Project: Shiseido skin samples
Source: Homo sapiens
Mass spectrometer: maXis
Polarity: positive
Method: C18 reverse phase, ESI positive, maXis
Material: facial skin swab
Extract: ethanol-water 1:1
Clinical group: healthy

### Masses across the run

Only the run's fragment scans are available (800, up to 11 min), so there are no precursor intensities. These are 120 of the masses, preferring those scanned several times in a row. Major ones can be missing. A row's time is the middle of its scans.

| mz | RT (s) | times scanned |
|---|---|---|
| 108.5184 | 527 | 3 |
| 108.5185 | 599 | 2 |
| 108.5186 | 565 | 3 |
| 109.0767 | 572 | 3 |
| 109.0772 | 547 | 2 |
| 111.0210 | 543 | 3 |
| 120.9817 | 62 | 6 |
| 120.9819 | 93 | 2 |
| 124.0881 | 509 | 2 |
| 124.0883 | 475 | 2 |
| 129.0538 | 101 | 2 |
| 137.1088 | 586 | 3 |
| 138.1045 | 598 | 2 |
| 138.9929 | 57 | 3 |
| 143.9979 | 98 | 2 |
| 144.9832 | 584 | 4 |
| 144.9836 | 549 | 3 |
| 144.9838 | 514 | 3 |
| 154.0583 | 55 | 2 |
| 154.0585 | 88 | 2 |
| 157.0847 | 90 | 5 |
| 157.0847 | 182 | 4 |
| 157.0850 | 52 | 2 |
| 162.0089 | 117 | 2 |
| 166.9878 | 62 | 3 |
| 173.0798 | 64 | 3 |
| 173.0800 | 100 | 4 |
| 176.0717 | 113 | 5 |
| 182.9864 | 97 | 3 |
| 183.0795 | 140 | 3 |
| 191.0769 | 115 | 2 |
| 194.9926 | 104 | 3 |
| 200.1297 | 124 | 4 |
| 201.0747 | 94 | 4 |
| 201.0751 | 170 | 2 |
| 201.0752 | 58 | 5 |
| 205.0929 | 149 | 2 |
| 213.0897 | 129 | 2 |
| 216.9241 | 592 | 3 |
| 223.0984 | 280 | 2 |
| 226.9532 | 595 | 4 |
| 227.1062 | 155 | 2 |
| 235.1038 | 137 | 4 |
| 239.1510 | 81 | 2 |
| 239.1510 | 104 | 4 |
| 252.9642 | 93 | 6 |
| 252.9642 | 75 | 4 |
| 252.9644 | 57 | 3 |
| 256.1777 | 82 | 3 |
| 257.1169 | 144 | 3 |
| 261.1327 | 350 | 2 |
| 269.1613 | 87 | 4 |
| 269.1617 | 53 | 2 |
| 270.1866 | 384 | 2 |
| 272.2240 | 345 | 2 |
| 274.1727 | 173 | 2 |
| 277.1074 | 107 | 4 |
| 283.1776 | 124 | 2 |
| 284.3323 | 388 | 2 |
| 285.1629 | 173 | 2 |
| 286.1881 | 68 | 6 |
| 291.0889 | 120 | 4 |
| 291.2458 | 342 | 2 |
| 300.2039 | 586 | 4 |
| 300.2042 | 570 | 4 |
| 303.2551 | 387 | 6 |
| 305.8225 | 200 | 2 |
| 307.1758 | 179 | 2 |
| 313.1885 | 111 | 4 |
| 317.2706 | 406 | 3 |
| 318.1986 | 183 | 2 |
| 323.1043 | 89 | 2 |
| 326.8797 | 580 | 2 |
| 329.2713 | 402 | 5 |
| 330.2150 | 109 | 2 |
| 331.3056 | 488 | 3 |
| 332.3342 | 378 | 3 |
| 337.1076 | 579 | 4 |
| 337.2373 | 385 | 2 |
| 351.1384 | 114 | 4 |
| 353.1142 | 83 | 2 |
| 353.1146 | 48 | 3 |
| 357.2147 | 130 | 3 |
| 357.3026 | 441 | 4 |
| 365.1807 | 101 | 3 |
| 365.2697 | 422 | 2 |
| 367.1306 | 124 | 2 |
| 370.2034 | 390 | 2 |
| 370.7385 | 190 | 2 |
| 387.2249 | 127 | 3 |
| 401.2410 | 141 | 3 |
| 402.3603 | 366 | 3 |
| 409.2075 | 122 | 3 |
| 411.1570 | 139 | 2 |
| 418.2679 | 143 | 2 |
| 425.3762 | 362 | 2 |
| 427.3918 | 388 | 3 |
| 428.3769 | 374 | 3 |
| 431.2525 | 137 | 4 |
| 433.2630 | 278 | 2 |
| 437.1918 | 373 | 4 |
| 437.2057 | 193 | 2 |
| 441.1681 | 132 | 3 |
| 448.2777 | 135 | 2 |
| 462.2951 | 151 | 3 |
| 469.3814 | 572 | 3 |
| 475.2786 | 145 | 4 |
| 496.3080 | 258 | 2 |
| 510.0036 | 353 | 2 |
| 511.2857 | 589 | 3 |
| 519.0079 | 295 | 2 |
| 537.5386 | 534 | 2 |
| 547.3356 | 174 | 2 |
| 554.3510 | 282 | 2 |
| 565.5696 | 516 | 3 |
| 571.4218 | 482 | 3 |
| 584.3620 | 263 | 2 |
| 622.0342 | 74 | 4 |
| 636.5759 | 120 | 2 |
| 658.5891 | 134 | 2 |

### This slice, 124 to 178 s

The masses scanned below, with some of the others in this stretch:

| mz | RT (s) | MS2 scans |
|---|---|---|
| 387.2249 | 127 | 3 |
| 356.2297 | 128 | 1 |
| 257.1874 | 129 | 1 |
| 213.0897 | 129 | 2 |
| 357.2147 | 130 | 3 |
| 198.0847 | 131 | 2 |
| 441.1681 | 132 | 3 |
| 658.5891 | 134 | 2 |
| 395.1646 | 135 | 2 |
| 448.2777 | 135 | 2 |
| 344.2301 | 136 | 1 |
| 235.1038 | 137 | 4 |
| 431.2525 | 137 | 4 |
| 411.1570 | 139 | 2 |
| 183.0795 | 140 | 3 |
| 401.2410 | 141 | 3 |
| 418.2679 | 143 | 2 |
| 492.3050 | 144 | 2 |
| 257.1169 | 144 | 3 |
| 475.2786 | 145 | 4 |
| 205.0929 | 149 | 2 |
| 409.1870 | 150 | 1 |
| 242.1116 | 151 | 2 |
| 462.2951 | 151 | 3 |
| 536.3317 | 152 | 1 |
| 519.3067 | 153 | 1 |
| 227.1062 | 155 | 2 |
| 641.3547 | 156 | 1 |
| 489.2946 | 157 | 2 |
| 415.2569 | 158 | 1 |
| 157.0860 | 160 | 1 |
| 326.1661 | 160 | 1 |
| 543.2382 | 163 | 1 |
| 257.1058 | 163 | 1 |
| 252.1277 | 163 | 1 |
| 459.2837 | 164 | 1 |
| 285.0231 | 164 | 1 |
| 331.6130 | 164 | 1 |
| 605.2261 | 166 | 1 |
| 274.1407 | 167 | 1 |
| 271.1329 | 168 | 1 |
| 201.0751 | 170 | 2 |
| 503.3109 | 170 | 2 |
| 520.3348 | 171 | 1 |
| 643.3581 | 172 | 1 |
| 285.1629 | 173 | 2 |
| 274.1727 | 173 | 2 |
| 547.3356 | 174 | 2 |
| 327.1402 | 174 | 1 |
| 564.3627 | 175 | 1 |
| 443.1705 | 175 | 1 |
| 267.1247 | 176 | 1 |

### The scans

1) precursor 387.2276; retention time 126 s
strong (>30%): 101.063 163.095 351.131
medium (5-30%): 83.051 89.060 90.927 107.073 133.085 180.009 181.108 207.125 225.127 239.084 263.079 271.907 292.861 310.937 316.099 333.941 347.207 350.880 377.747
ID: Fragments with one fitting formula: 89.060 C4H9O2+, 83.051 C5H7O+. Commonly read as 89.060 (polyethylene glycol unit), though other structures fit.

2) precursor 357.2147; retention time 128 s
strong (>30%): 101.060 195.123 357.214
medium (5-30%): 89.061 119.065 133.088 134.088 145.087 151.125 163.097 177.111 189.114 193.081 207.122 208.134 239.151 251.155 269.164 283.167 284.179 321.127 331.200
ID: Best ion formula, uncertain: C15H33O9+. A better scan would help confirm this.

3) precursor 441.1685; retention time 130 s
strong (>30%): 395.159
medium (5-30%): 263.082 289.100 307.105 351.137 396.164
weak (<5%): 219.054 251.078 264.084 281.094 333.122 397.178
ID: Tentative formulas, best first: C23H25N2O7+ 0.47; C20H29N2O7S+ 0.24.

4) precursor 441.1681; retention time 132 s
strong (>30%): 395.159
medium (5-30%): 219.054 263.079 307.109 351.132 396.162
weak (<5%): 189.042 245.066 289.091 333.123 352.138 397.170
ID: Tentative formulas, best first: C20H29N2O7S+ 0.16. Precursor loses CH2O2 to 395.159.

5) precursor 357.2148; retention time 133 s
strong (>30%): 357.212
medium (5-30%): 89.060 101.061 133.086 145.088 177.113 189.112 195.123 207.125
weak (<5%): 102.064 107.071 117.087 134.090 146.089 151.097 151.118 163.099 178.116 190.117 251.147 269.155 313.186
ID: Likely formula C15H32O9 ([M+H]+, ion C15H33O9+).
Peak formulas, by exact mass: 89.060 = C4H9O2+; 101.061 = C5H9O2+; 107.071 = C4H11O3+; 133.086 = C6H13O3+; 145.088 = C7H13O3+; 151.097 = C6H15O4+; 177.113 = C8H17O4+; 189.112 = C9H17O4+; 195.123 = C8H19O5+; 207.125 = C9H19O5+; 251.147 = C11H23O6+; 313.186 = C13H29O8+ loss of C2H4O; 357.212 = C15H33O9+ (precursor)

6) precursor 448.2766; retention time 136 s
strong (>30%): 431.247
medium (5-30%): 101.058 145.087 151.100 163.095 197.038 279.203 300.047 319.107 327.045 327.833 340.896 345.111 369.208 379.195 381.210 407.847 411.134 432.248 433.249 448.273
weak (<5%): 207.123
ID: Precursor loses NH3 to 431.247.

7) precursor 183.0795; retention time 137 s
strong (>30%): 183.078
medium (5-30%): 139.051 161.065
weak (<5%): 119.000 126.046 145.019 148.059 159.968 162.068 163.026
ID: Likely inorganic or metal-containing ion. A better scan would help confirm this.

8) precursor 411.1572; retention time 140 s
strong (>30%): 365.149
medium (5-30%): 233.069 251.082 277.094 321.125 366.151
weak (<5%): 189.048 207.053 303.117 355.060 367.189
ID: Tentative formulas, best first: C19H27N2O6S+ 0.16. Precursor loses CH2O2 to 365.149.

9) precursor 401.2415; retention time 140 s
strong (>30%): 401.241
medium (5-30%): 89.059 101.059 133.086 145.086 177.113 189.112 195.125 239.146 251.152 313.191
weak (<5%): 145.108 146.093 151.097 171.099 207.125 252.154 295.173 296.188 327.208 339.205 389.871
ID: Likely formula C17H36O10 ([M+H]+, ion C17H37O10+). A better scan would help confirm this.
Peak formulas, by exact mass: 89.059 = C4H9O2+; 101.059 = C5H9O2+; 133.086 = C6H13O3+; 145.086 = C7H13O3+; 151.097 = C6H15O4+; 177.113 = C8H17O4+; 189.112 = C9H17O4+; 195.125 = C8H19O5+; 207.125 = C9H19O5+; 251.152 = C11H23O6+; 295.173 = C13H27O7+; 339.205 = C15H31O8+ loss of C2H6O2; 401.241 = C17H37O10+ (precursor)

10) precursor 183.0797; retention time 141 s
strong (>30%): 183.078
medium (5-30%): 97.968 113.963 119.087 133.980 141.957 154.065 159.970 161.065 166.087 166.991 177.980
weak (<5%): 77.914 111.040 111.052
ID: Likely inorganic or metal-containing ion. A better scan would help confirm this.

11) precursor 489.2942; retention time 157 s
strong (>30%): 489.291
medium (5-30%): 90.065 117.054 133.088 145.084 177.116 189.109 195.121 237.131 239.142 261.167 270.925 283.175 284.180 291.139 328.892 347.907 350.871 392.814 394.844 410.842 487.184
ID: Best ion formula, uncertain: C21H45O12+. A better scan would help confirm this.

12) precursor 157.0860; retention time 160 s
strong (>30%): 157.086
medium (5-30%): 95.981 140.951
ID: Best ion formula, uncertain: C8H13O3+. A better scan would help confirm this.

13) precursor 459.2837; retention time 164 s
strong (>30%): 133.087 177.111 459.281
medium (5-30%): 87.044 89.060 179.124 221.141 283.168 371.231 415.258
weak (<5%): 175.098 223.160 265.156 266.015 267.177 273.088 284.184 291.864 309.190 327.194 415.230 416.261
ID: [M+H]+ of C20H42O11, probably decaethylene glycol, OCCOCCOCCOCCOCCOCCOCCOCCOCCOCCO. Class: Organooxygen compounds.
Peak formulas, by exact mass: 87.044 = C4H7O2+; 89.060 = C4H9O2+ (*CCOCCO); 133.087 = C6H13O3+ (*CCOCCOCCO); 175.098 = C8H15O4+; 177.111 = C8H17O4+ (*CCOCCOCCOCCO); 221.141 = C10H21O5+ (*CCOCCOCCOCCOCCO); 309.190 = C14H29O7+ (*CCOCCOCCOCCOCCOCCOCCO); 371.231 = C16H35O9+ (*OCCOCCOCCOCCOCCOCCOCCOCCO); 415.258 = C18H39O10+ loss of C2H4O; 459.281 = C20H43O11+ (precursor)
Structure candidates for C20H42O11 [M+H]+, most likely first: decaethylene glycol, OCCOCCOCCOCCOCCOCCOCCOCCOCCOCCO 0.82; something else 0.18

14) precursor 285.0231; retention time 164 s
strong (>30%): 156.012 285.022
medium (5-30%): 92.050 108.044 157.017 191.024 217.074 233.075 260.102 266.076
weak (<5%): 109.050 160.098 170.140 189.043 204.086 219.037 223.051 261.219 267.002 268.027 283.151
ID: [M+H]+ of C10H9ClN4O2S, probably Sulfachloropyridazine, Nc1ccc(S(=O)(=O)Nc2ccc(Cl)nn2)cc1. Class: Benzene and substituted derivatives.
Peak formulas, by exact mass: 92.050 = C6H6N+ (*c1ccc(N)cc1); 108.044 = C6H6NO+; 156.012 = C6H6NO2S+ (*S(=O)(=O)c1ccc(N)cc1); 217.074 = C10H9N4O2+ loss of HClS; 285.022 = C10H10ClN4O2S+ (precursor)
Structure candidates for C10H9ClN4O2S [M+H]+, most likely first: Sulfachloropyridazine, Nc1ccc(S(=O)(=O)Nc2ccc(Cl)nn2)cc1 0.87; Sulfaclozine, Nc1ccc(S(=O)(=O)Nc2cncc(Cl)n2)cc1 0.04; something else 0.09

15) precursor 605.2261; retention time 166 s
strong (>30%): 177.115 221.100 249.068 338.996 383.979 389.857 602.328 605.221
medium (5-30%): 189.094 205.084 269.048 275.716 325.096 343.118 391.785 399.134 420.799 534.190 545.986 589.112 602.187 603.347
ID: Best ion formula, uncertain: C28H38NaO13+. A better scan would help confirm this. Some main peaks are unassigned, so the spectrum may be mixed.

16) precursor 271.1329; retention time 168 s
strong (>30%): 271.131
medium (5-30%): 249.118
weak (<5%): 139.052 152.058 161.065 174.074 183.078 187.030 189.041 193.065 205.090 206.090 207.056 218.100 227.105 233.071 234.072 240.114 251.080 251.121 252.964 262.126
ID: Likely calcium adduct ion: CaC11H23N2O3+.

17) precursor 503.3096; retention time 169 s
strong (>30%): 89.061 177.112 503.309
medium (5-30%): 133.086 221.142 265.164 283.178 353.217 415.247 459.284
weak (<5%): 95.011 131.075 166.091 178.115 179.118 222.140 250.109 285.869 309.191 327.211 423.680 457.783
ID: [M+H]+ of C22H46O12, probably undecaethylene glycol, OCCOCCOCCOCCOCCOCCOCCOCCOCCOCCOCCO. Class: Organooxygen compounds.
Peak formulas, by exact mass: 89.061 = C4H9O2+ (*CCOCCO); 133.086 = C6H13O3+ (*CCOCCOCCO); 177.112 = C8H17O4+ (*CCOCCOCCOCCO); 265.164 = C12H25O6+ (*CCOCCOCCOCCOCCOCCO); 283.178 = C12H27O7+ (*OCCOCCOCCOCCOCCOCCO); 309.191 = C14H29O7+ (*CCOCCOCCOCCOCCOCCOCCO); 353.217 = C16H33O8+ (*CCOCCOCCOCCOCCOCCOCCOCCO); 459.284 = C20H43O11+ loss of C2H4O; 503.309 = C22H47O12+ (precursor)
Structure candidates for C22H46O12 [M+H]+, most likely first: undecaethylene glycol, OCCOCCOCCOCCOCCOCCOCCOCCOCCOCCOCCO 0.83; something else 0.17

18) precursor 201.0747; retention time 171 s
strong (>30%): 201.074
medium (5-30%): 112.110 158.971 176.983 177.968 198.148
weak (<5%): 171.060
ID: Likely inorganic or metal-containing ion. A better scan would help confirm this.

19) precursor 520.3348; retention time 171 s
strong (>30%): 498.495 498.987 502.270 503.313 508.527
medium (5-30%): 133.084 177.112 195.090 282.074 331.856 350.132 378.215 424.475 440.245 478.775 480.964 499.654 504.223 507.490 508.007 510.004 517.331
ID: Elutes with scan 17, and the two masses fit one molecule, C22H46O12, as [M+H]+ there and [M+NH4]+ here. That would make the ion C22H50NO12+.

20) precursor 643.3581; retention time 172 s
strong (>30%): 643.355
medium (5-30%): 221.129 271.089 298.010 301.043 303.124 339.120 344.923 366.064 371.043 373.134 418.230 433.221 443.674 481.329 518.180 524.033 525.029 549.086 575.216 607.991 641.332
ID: Best ion formula, uncertain: C27H56NaO15+. This ion alone may not settle the call.

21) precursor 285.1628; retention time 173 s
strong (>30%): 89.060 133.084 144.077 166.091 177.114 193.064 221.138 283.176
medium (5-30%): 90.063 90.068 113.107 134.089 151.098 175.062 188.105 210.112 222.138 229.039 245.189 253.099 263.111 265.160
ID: Best ion formula, uncertain: C17H21N2O2+. A better scan would help confirm this.

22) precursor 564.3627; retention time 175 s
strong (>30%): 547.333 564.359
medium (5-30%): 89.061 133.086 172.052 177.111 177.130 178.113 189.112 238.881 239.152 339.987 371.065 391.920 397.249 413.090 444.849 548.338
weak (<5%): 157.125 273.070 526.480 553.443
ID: [M+NH4]+ of C24H50O13, probably dodecaethylene glycol, OCCOCCOCCOCCOCCOCCOCCOCCOCCOCCOCCOCCO. Class: Organooxygen compounds. A better scan would help confirm this.
Peak formulas, by exact mass: 89.061 = C4H9O2+ (*CCOCCO); 133.086 = C6H13O3+ (*CCOCCOCCO); 177.111 = C8H17O4+ (*CCOCCOCCOCCO); 177.130 = C12H17O+; 189.112 = C9H17O4+; 547.333 = C24H51O13+ loss of NH3
Structure candidates for C24H50O13 [M+NH4]+, most likely first: dodecaethylene glycol, OCCOCCOCCOCCOCCOCCOCCOCCOCCOCCOCCOCCO 0.89; something else 0.11

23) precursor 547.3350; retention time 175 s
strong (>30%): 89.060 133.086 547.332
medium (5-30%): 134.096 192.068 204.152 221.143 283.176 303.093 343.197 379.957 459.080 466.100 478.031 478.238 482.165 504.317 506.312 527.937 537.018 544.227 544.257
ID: Elutes with scan 22, and together they fit one molecule, C24H50O13, as [M+NH4]+ there and [M+H]+ here. That would make the ion C24H51O13+.

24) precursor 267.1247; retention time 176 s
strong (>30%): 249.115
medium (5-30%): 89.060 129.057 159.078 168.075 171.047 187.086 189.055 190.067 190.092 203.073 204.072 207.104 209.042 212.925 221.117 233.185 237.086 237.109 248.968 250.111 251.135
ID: Likely formula C14H18O5 ([M+H]+, ion C14H19O5+). A better scan would help confirm this.
Peak formulas, by exact mass: 89.060 = C4H9O2+; 189.055 = C11H9O3+; 207.104 = C12H15O3+ loss of C2H4O2; 221.117 = C13H17O3+ loss of CH2O2; 249.115 = C14H17O4+ loss of H2O

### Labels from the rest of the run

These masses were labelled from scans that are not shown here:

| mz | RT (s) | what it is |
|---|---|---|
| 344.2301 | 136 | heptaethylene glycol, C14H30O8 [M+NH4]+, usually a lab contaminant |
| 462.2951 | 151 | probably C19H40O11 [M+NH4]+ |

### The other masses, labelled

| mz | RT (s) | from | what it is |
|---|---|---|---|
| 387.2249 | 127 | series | likely an ethoxylated polymer, one of a series 44.026 Da apart in neutral mass |
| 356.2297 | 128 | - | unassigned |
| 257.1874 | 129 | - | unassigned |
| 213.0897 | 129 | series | likely an ethoxylated polymer, one of a series 44.026 Da apart in neutral mass |
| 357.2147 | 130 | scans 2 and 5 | probably C15H32O9 [M+H]+, in a PEG-type series, so probably a contaminant |
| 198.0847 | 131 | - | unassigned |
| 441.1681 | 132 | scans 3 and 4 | unassigned |
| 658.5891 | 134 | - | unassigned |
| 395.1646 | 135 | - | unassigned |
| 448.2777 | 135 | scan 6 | unassigned |
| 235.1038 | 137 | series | likely an ethoxylated polymer, one of a series 44.026 Da apart in neutral mass |
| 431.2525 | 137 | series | likely an ethoxylated polymer, one of a series 44.026 Da apart in neutral mass |
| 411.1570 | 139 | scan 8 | unassigned |
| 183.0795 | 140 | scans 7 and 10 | probably an inorganic or metal-containing ion |
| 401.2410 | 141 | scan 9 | probably C17H36O10 [M+H]+, in a PEG-type series, so probably a contaminant |
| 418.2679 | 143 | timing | probably [M+NH4]+ of the molecule that gives 401.2410 (C17H36O10), in a PEG-type series, so probably a contaminant |
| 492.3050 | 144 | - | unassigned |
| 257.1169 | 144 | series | likely an ethoxylated polymer, one of a series 44.026 Da apart in neutral mass |
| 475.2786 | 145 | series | likely an ethoxylated polymer, one of a series 44.026 Da apart in neutral mass |
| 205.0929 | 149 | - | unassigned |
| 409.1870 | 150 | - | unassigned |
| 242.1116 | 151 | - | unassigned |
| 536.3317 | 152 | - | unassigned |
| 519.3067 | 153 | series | likely an ethoxylated polymer, one of a series 44.026 Da apart in neutral mass |
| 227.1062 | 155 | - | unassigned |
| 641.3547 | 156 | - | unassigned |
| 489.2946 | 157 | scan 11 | tentatively C21H45O12+, in a PEG-type series, so probably a contaminant |
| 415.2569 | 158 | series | likely an ethoxylated polymer, one of a series 44.026 Da apart in neutral mass |
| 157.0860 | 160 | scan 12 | tentatively C8H13O3+ |
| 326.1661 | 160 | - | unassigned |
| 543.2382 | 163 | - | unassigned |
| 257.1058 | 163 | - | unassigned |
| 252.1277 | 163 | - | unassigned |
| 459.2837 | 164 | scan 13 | likely decaethylene glycol, C20H42O11 [M+H]+, usually a lab contaminant |
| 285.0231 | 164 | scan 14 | likely Sulfachloropyridazine, C10H9ClN4O2S [M+H]+, often an added standard |
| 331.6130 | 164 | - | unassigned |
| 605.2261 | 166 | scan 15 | tentatively C28H38NaO13+ (the spectrum may be mixed) |
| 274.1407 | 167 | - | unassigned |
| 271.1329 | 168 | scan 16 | probably a calcium adduct ion |
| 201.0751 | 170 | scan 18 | probably an inorganic or metal-containing ion |
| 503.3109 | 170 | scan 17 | likely undecaethylene glycol, C22H46O12 [M+H]+, usually a lab contaminant |
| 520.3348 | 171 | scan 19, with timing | probably [M+NH4]+ of the molecule that gives 503.3109 (likely undecaethylene glycol), usually a lab contaminant |
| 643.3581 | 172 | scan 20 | tentatively C27H56NaO15+ |
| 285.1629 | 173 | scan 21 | tentatively C17H21N2O2+ |
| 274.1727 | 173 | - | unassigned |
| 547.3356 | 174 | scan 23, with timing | probably [M+H]+ of the molecule that gives 564.3627 (likely dodecaethylene glycol), usually a lab contaminant |
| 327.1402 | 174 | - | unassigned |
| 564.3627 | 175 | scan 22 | likely dodecaethylene glycol, C24H50O13 [M+NH4]+, usually a lab contaminant |
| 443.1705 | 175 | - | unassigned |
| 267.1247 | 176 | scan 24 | probably C14H18O5 [M+H]+ |

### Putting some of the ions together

- At 141 s, 2 masses probably come from one molecule, C17H36O10, in a PEG-type series, so probably a contaminant: 401.2410 [M+H]+ and 418.2679 [M+NH4]+.
- At 170 s, 2 masses probably come from one molecule, likely undecaethylene glycol (C22H46O12), usually a lab contaminant: 503.3109 [M+H]+ and 520.3348 [M+NH4]+.
- At 175 s, 2 masses probably come from one molecule, likely dodecaethylene glycol (C24H50O13), usually a lab contaminant: 564.3627 [M+NH4]+ and 547.3356 [M+H]+.